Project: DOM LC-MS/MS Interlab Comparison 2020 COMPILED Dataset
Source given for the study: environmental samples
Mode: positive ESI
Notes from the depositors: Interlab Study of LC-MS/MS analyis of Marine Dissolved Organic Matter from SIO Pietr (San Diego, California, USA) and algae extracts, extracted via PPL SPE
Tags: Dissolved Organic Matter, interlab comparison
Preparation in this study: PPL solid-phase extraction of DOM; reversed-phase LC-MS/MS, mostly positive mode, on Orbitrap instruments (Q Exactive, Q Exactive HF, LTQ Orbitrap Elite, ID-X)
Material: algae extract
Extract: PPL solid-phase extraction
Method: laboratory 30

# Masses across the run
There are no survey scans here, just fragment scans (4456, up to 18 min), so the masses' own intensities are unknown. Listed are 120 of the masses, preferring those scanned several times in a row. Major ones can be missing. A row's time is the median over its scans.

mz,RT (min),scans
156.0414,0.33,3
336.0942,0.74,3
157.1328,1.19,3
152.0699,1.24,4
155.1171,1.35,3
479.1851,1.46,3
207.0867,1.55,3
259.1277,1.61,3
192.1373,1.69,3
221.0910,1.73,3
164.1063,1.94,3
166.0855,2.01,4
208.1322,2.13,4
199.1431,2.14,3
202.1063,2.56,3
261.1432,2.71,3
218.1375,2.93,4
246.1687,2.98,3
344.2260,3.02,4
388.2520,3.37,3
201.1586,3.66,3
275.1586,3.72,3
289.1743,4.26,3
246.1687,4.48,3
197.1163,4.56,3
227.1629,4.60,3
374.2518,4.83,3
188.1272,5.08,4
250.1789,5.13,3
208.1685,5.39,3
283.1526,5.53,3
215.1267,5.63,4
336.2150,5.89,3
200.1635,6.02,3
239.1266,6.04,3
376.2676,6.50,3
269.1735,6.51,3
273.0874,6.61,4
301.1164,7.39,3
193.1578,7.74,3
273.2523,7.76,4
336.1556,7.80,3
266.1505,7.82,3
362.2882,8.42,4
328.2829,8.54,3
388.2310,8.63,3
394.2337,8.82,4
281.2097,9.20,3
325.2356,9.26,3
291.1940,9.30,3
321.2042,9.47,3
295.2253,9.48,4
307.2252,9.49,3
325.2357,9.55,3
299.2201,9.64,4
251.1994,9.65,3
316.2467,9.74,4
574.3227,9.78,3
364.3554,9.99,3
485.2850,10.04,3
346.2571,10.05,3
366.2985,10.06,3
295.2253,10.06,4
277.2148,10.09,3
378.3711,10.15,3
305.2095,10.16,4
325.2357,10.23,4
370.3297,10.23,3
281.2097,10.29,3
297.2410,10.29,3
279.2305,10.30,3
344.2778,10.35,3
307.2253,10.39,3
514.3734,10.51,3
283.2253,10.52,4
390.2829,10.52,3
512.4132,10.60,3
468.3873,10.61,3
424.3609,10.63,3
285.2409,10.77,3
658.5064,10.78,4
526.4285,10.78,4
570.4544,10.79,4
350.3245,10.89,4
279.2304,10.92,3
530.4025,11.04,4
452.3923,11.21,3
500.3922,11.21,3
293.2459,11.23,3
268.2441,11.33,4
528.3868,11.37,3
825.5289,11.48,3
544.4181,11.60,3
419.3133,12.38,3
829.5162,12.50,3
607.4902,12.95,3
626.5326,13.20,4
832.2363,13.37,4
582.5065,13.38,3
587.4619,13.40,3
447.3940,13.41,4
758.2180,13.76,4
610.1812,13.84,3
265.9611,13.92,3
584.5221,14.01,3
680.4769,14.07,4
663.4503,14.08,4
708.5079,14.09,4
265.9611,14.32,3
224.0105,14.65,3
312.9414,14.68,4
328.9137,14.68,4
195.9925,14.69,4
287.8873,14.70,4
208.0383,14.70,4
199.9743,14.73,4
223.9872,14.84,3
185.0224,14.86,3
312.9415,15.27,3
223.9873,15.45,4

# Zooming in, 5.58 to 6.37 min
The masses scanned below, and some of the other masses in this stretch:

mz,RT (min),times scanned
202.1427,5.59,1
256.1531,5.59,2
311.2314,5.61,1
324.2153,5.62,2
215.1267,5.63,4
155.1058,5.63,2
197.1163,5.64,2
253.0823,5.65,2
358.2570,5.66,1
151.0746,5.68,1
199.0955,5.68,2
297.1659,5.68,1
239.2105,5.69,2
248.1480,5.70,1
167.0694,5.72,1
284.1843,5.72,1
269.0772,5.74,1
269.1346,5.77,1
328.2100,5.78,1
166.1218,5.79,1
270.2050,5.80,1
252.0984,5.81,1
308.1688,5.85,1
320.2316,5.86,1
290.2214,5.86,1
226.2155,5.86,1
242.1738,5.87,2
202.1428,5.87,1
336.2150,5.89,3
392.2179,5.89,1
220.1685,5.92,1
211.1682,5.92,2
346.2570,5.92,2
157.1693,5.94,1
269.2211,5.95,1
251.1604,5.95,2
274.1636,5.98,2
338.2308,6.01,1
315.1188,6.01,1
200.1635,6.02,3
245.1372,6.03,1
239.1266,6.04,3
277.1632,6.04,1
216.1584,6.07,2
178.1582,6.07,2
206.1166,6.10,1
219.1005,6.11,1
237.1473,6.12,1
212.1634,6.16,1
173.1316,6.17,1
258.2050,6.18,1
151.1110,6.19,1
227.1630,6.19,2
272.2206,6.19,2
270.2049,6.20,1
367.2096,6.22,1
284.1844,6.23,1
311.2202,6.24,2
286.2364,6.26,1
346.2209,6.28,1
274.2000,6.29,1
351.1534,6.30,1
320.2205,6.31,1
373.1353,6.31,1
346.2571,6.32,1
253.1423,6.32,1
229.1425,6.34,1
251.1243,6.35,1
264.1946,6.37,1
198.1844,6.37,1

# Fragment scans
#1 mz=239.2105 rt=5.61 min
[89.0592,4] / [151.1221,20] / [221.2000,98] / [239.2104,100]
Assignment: C14H27N2O+; most likely C14H26N2O as [M+H]+. No structure assigned.
Peak assignments: 151.1221 C9H15N2+ | 221.2000 C14H25N2+ | 239.2104 precursor

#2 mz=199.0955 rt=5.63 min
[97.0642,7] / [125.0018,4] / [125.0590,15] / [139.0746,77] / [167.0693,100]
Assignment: C10H15O4+; most likely C10H14O4 as [M+H]+. No structure assigned.
Peak assignments: 97.0642 C6H9O+ | 125.0590 C7H9O2+ | 139.0746 C8H11O2+ | 167.0693 C9H11O3+

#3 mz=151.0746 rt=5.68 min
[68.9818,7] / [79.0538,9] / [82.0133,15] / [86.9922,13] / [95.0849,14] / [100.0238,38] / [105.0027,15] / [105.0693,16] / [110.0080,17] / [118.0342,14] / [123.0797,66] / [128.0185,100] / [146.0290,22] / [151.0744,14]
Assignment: The ion is C9H11O2+. May be an in-source fragment. Much of the strong signal is not assigned to this ion.

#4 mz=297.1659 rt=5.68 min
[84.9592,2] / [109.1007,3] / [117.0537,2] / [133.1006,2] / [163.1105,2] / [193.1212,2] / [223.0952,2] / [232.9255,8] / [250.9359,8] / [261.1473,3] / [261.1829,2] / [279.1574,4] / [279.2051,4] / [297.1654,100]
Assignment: Fragments with one fitting formula: 133.1006 C10H13+, 117.0537 C5H9O3+, 109.1007 C8H13+. No formula scored well. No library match.

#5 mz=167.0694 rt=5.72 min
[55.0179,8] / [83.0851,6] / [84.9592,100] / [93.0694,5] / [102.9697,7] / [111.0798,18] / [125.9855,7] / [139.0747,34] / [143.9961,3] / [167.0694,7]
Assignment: The ion is C9H11O3+. Much of the strong signal is not assigned to this ion.

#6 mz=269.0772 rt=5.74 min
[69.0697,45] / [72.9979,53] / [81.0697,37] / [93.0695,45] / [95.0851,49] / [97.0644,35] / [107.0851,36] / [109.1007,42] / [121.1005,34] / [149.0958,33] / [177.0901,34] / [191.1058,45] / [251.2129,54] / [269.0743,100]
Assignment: C11H18KO5+; most likely C11H18O5 as [M+K]+. No structure assigned. This ion alone may not settle the call.
Peak assignments: 69.0697 C5H9+ | 81.0697 C6H9+ | 93.0695 C7H9+ | 95.0851 C7H11+ | 97.0644 C6H9O+ | 107.0851 C8H11+ | 109.1007 C8H13+ | 121.1005 C9H13+ | 149.0958 C10H13O+ | 177.0901 C11H13O2+ | 269.0743 precursor

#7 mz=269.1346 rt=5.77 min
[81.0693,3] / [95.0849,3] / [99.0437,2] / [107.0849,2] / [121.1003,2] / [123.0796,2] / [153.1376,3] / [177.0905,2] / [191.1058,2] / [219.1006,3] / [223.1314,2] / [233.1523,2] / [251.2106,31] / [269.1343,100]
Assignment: Ion formula probably C12H22NaO5+. This ion alone may not settle the call.

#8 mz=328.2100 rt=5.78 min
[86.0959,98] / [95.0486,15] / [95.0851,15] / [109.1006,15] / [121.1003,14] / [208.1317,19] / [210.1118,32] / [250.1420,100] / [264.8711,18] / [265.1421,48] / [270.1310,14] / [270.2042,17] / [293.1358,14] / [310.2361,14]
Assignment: Ion formula probably C17H30NO5+.
Peak assignments: 95.0486 C6H7O+ | 95.0851 C7H11+ | 109.1006 C8H13+ | 121.1003 C9H13+ | 208.1317 C12H18NO2+ | 210.1118 C11H16NO3+ | 250.1420 C14H20NO3+ | 265.1421 C15H21O4+ | 270.2042 C15H28NO3+

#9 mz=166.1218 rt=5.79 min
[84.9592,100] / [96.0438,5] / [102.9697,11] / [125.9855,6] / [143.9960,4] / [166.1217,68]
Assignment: Ion formula probably C10H16NO+. Much of the strong signal is not assigned to this ion.

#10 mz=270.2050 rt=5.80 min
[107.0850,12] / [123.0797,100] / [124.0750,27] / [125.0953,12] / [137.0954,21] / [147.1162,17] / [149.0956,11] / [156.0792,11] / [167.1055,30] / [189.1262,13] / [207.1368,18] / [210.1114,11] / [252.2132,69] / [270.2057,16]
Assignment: Ion formula probably C15H28NO3+.
Peak assignments: 107.0850 C8H11+ | 123.0797 C8H11O+ | 125.0953 C8H13O+ | 137.0954 C9H13O+ | 147.1162 C11H15+ | 167.1055 C10H15O2+ | 189.1262 C13H17O+ | 207.1368 C13H19O2+ | 270.2057 precursor

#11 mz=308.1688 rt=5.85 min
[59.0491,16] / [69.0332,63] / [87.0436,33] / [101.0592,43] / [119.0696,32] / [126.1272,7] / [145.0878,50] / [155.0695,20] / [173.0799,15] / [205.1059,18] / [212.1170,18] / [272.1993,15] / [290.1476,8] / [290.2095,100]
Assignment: Fragments with one fitting formula: 173.0799 C8H13O4+, 126.1272 C8H16N+, 119.0696 C5H11O3+, 101.0592 C5H9O2+, 87.0436 C4H7O2+, 69.0332 C4H5O+, 59.0491 C3H7O+. No formula scored well. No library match.

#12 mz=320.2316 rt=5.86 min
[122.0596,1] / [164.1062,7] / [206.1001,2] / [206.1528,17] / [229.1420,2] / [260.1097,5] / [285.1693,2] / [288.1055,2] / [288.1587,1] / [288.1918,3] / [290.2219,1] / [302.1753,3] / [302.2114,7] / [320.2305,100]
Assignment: Fragments with one fitting formula: 164.1062 C10H14NO+, 122.0596 C7H8NO+. No formula scored well. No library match.

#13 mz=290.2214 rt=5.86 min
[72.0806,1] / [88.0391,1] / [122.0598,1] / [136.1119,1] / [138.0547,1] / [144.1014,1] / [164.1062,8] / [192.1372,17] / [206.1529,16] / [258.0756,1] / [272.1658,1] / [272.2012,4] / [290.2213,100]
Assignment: Candidate ion formulas, none certain: C17H28N3O+, score 0.83. If right, neutral C17H27N3O, [M+H]+. Assuming C17H28N3O+: fragment formulas: 206.1529 C13H20NO+, 192.1372 C12H18NO+, 164.1062 C10H14NO+, 136.1119 C9H14N+, 122.0598 C7H8NO+, 72.0806 C4H10N+. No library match.

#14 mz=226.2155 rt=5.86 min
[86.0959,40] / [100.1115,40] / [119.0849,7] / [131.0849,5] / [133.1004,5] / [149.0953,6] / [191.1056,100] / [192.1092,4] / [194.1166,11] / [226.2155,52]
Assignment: Ion formula probably C14H28NO+. This spectrum alone may not be enough to confirm it.

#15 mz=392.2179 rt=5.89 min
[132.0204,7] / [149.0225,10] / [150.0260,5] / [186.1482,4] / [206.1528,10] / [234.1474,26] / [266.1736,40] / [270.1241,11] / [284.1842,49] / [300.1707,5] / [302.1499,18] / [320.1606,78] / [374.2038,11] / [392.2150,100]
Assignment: Candidate ion formulas, none certain: C18H35NO6P+, score 0.74. If right, neutral C18H34NO6P, [M+H]+. Assuming C18H35NO6P+: assigned ions: 320.1606 C14H27NO5P+, 302.1499 C14H25NO4P+, 300.1707 C15H27NO3P+, 266.1736 C15H24NO3+, 206.1528 C13H20NO+, 186.1482 C10H20NO2+, 149.0225 C8H5O3+. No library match.

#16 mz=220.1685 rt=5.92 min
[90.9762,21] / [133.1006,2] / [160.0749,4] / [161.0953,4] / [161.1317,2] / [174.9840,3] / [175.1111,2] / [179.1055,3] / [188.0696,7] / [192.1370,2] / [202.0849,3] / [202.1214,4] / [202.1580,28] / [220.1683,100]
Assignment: C14H22NO+; most likely C14H21NO as [M+H]+. No structure assigned.

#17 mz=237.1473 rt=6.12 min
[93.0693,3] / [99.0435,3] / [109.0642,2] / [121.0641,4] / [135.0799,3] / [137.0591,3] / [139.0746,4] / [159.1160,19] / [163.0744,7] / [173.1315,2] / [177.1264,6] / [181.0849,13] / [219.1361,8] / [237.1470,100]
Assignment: C14H21O3+; most likely C14H20O3 as [M+H]+. No structure assigned.
Peak assignments: 93.0693 C7H9+ | 99.0435 C5H7O2+ | 109.0642 C7H9O+ | 121.0641 C8H9O+ | 135.0799 C9H11O+ | 137.0591 C8H9O2+ | 139.0746 C8H11O2+ | 159.1160 C12H15+ | 163.0744 C10H11O2+ | 173.1315 C13H17+ | 177.1264 C12H17O+ | 181.0849 C10H13O3+ | 219.1361 C14H19O2+ | 237.1470 precursor

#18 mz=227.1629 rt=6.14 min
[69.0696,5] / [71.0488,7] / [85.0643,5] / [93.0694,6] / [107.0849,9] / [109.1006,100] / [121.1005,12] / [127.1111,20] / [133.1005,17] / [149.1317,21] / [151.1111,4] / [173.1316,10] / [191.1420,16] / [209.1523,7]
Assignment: C13H23O3+; most likely C13H22O3 as [M+H]+. No structure assigned.
Peak assignments: 69.0696 C5H9+ | 71.0488 C4H7O+ | 85.0643 C5H9O+ | 93.0694 C7H9+ | 107.0849 C8H11+ | 109.1006 C8H13+ | 121.1005 C9H13+ | 127.1111 C8H15O+ | 133.1005 C10H13+ | 149.1317 C11H17+ | 151.1111 C10H15O+ | 173.1316 C13H17+ | 191.1420 C13H19O+ | 209.1523 C13H21O2+

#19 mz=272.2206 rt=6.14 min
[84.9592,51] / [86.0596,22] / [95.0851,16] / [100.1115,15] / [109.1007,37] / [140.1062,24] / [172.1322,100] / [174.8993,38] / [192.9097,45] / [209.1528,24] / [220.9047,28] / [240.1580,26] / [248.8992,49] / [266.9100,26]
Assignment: The ion is C15H30NO3+.
Peak assignments: 86.0596 C4H8NO+ | 95.0851 C7H11+ | 100.1115 C6H14N+ | 109.1007 C8H13+ | 140.1062 C8H14NO+ | 172.1322 C9H18NO2+ | 209.1528 C13H21O2+

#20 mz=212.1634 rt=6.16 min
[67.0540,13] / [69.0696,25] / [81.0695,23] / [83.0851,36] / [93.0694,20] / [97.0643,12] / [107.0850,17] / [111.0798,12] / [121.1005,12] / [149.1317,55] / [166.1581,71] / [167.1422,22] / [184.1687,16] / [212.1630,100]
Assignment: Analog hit: Dodecanedioic acid | O=C(O)CCCCCCCCCCC(=O)O | [M+H-H2O]+ | delta -0.9840 | +HN -O. Ion formula C12H22NO2+. Treat the relationship as a lead only.
Peak assignments: 67.0540 C5H7+ | 69.0696 C5H9+ | 81.0695 C6H9+ | 83.0851 C6H11+ | 93.0694 C7H9+ | 97.0643 C6H9O+ | 107.0850 C8H11+ | 111.0798 C7H11O+ | 121.1005 C9H13+ | 149.1317 C11H17+ | 166.1581 C11H20N+ | 167.1422 C11H19O+ | 212.1630 precursor

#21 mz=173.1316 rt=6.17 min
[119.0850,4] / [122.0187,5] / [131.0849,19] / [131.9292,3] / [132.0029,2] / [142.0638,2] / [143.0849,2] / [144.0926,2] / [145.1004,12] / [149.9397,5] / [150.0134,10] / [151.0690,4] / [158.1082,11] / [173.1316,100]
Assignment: The ion is C13H17+.
Peak assignments: 119.0850 C9H11+ | 131.0849 C10H11+ | 143.0849 C11H11+ | 144.0926 C11H12+• | 145.1004 C11H13+ | 158.1082 C12H14+• | 173.1316 precursor
Structure candidates, most likely first: 4,6,7-trimethyl-1,2,3,4-tetrahydronaphthalen-1-ol, Cc1cc2c(cc1C)C(O)CCC2C as [M+H-H2O]+ (0.05) | 2,2,4,7-tetramethyl-1,3-dihydroinden-1-ol, Cc1ccc(C)c2c1CC(C)(C)C2O as [M+H-H2O]+ (0.04) | 1,1,6-Trimethyl-1,2-dihydronaphthalene, Cc1ccc2c(c1)C=CCC2(C)C as [M+H]+ (0.03) | not listed (0.88)

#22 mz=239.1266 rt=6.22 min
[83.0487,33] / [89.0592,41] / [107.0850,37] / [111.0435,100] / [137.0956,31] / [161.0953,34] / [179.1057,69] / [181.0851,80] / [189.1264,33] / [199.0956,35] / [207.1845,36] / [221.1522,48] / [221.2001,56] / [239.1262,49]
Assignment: C13H19O4+; most likely C13H18O4 as [M+H]+. No structure assigned.
Peak assignments: 83.0487 C5H7O+ | 89.0592 C4H9O2+ | 107.0850 C8H11+ | 111.0435 C6H7O2+ | 137.0956 C9H13O+ | 161.0953 C11H13O+ | 179.1057 C11H15O2+ | 181.0851 C10H13O3+ | 199.0956 C10H15O4+ | 239.1262 precursor

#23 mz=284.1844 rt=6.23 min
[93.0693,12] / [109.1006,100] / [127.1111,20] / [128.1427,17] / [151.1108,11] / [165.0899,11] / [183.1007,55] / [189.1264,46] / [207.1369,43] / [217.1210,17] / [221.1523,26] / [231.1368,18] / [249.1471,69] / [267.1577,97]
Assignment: The ion is C15H26NO4+.
Peak assignments: 93.0693 C7H9+ | 109.1006 C8H13+ | 127.1111 C8H15O+ | 151.1108 C10H15O+ | 165.0899 C10H13O2+ | 183.1007 C10H15O3+ | 189.1264 C13H17O+ | 207.1369 C13H19O2+ | 217.1210 C14H17O2+ | 221.1523 C14H21O2+ | 231.1368 C15H19O2+ | 249.1471 C15H21O3+ | 267.1577 C15H23O4+

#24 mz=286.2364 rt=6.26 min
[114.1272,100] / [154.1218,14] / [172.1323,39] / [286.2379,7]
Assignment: C16H32NO3+; most likely C16H31NO3 as [M+H]+. No structure assigned.
Peak assignments: 114.1272 C7H16N+ | 154.1218 C9H16NO+ | 172.1323 C9H18NO2+ | 286.2379 precursor

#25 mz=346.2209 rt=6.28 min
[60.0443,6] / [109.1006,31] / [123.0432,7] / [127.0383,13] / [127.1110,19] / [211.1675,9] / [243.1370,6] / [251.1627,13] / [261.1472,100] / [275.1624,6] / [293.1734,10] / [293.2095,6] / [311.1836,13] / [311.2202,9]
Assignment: C17H32NO6+; most likely C17H28O6 as [M+NH4]+. No structure assigned.
Peak assignments: 109.1006 C8H13+ | 123.0432 C7H7O2+ | 127.0383 C6H7O3+ | 127.1110 C8H15O+ | 211.1675 C13H23O2+ | 243.1370 C16H19O2+ | 251.1627 C15H23O3+ | 261.1472 C16H21O3+ | 275.1624 C17H23O3+ | 293.1734 C17H25O4+ | 311.1836 C17H27O5+

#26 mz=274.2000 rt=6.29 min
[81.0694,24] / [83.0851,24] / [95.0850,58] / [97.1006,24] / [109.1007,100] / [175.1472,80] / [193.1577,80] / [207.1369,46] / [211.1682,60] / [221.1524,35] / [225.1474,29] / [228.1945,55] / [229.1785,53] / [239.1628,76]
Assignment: The ion is C14H28NO4+.
Peak assignments: 81.0694 C6H9+ | 83.0851 C6H11+ | 95.0850 C7H11+ | 97.1006 C7H13+ | 109.1007 C8H13+ | 175.1472 C13H19+ | 193.1577 C13H21O+ | 207.1369 C13H19O2+ | 211.1682 C13H23O2+ | 221.1524 C14H21O2+ | 225.1474 C13H21O3+ | 228.1945 C13H26NO2+ | 229.1785 C13H25O3+ | 239.1628 C14H23O3+

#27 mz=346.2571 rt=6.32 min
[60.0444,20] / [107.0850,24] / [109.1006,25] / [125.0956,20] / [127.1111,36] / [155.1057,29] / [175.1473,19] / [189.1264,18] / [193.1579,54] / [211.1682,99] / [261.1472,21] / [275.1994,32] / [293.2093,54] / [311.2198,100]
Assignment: C18H36NO5+; most likely C18H32O5 as [M+NH4]+. No structure assigned.
Peak assignments: 107.0850 C8H11+ | 109.1006 C8H13+ | 125.0956 C8H13O+ | 127.1111 C8H15O+ | 155.1057 C9H15O2+ | 175.1473 C13H19+ | 189.1264 C13H17O+ | 211.1682 C13H23O2+ | 275.1994 C18H27O2+ | 293.2093 C18H29O3+ | 311.2198 C18H31O4+

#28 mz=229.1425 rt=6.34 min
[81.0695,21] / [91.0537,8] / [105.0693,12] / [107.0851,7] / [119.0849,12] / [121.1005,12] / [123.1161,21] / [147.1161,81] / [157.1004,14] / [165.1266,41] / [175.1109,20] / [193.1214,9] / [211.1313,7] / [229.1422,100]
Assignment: C12H20O4, seen as [M+H]+: FA 12:2;O2. The places of the oxygens and of any double bond are not determined.
Peak assignments: 81.0695 C6H9+ | 91.0537 C7H7+ | 105.0693 C8H9+ | 107.0851 C8H11+ | 119.0849 C9H11+ | 121.1005 C9H13+ | 123.1161 C9H15+ | 147.1161 C11H15+ | 157.1004 C12H13+ | 165.1266 C11H17O+ | 175.1109 C12H15O+ | 193.1214 C12H17O2+ | 229.1422 precursor

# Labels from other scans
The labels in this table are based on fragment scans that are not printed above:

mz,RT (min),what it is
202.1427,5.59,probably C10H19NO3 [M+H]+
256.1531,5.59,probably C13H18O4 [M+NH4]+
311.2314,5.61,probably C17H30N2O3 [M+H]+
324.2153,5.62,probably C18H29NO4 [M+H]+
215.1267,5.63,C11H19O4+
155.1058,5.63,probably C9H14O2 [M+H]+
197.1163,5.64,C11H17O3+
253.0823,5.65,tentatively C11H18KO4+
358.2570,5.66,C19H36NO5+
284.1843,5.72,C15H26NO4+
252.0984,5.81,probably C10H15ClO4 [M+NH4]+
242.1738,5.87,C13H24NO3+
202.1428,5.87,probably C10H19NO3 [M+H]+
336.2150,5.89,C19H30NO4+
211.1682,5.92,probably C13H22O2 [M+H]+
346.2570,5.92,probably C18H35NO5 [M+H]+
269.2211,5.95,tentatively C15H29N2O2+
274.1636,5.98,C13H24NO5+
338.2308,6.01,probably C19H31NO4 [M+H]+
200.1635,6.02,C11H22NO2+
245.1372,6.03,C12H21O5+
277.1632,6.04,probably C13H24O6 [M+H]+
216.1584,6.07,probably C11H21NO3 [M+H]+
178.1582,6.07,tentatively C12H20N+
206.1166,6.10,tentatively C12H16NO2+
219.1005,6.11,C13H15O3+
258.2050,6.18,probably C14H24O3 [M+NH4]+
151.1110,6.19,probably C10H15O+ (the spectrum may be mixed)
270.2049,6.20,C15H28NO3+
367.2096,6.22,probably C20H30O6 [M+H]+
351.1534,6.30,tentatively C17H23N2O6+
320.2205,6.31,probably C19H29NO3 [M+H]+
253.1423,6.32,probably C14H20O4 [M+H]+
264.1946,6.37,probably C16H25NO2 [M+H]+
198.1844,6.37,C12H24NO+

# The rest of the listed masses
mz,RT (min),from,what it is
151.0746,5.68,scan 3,probably C9H11O2+ (the spectrum may be mixed)
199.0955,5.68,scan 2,probably C10H14O4 [M+H]+
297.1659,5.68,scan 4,unlabelled
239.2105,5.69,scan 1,probably C14H26N2O [M+H]+
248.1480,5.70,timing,probably [M+NH4]+ of the molecule that gives 269.0772 (C11H18O5)
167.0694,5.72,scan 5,probably C9H11O3+ (the spectrum may be mixed)
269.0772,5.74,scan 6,probably C11H18O5 [M+K]+
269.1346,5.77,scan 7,tentatively C12H22NaO5+
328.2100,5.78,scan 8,tentatively C17H30NO5+
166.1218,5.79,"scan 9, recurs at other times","tentatively C10H16NO+ (the spectrum may be mixed) (perhaps background, or a peak's tail)"
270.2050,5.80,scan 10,tentatively C15H28NO3+
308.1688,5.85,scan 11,unlabelled
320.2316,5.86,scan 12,unlabelled
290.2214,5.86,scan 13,unlabelled
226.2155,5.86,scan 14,tentatively C14H28NO+
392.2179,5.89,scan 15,unlabelled
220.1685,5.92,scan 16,probably C14H21NO [M+H]+
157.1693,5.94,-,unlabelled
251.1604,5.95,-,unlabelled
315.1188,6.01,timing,probably [M+K]+ of the molecule that gives 277.1632 (C13H24O6)
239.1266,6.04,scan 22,probably C13H18O4 [M+H]+
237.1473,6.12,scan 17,probably C14H20O3 [M+H]+
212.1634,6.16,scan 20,C12H22NO2+
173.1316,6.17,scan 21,C13H17+
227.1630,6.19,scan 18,probably C13H22O3 [M+H]+
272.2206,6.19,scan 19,C15H30NO3+
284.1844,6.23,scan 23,C15H26NO4+
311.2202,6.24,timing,probably [M+H-H2O]+ of the molecule that gives 346.2571 (C18H32O5)
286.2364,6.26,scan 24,probably C16H31NO3 [M+H]+
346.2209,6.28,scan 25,probably C17H28O6 [M+NH4]+
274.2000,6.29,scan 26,C14H28NO4+
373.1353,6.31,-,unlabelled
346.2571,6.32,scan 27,probably C18H32O5 [M+NH4]+
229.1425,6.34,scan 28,"putatively FA 12:2;O2, C12H20O4 [M+H]+"
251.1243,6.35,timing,probably [M+Na]+ of the molecule that gives 229.1425 (putatively FA 12:2;O2)

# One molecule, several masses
- At 5.74 min, 2 masses probably come from one molecule, C11H18O5: 269.0772 [M+K]+ and 248.1480 [M+NH4]+.
- At 6.04 min, 2 masses probably come from one molecule, C13H24O6: 277.1632 [M+H]+ and 315.1188 [M+K]+.
- At 6.32 min, 2 masses probably come from one molecule, C18H32O5: 346.2571 [M+NH4]+ and 311.2202 [M+H-H2O]+.
- At 6.34 min, 2 masses probably come from one molecule, putatively FA 12:2;O2 (C12H20O4): 229.1425 [M+H]+ and 251.1243 [M+Na]+.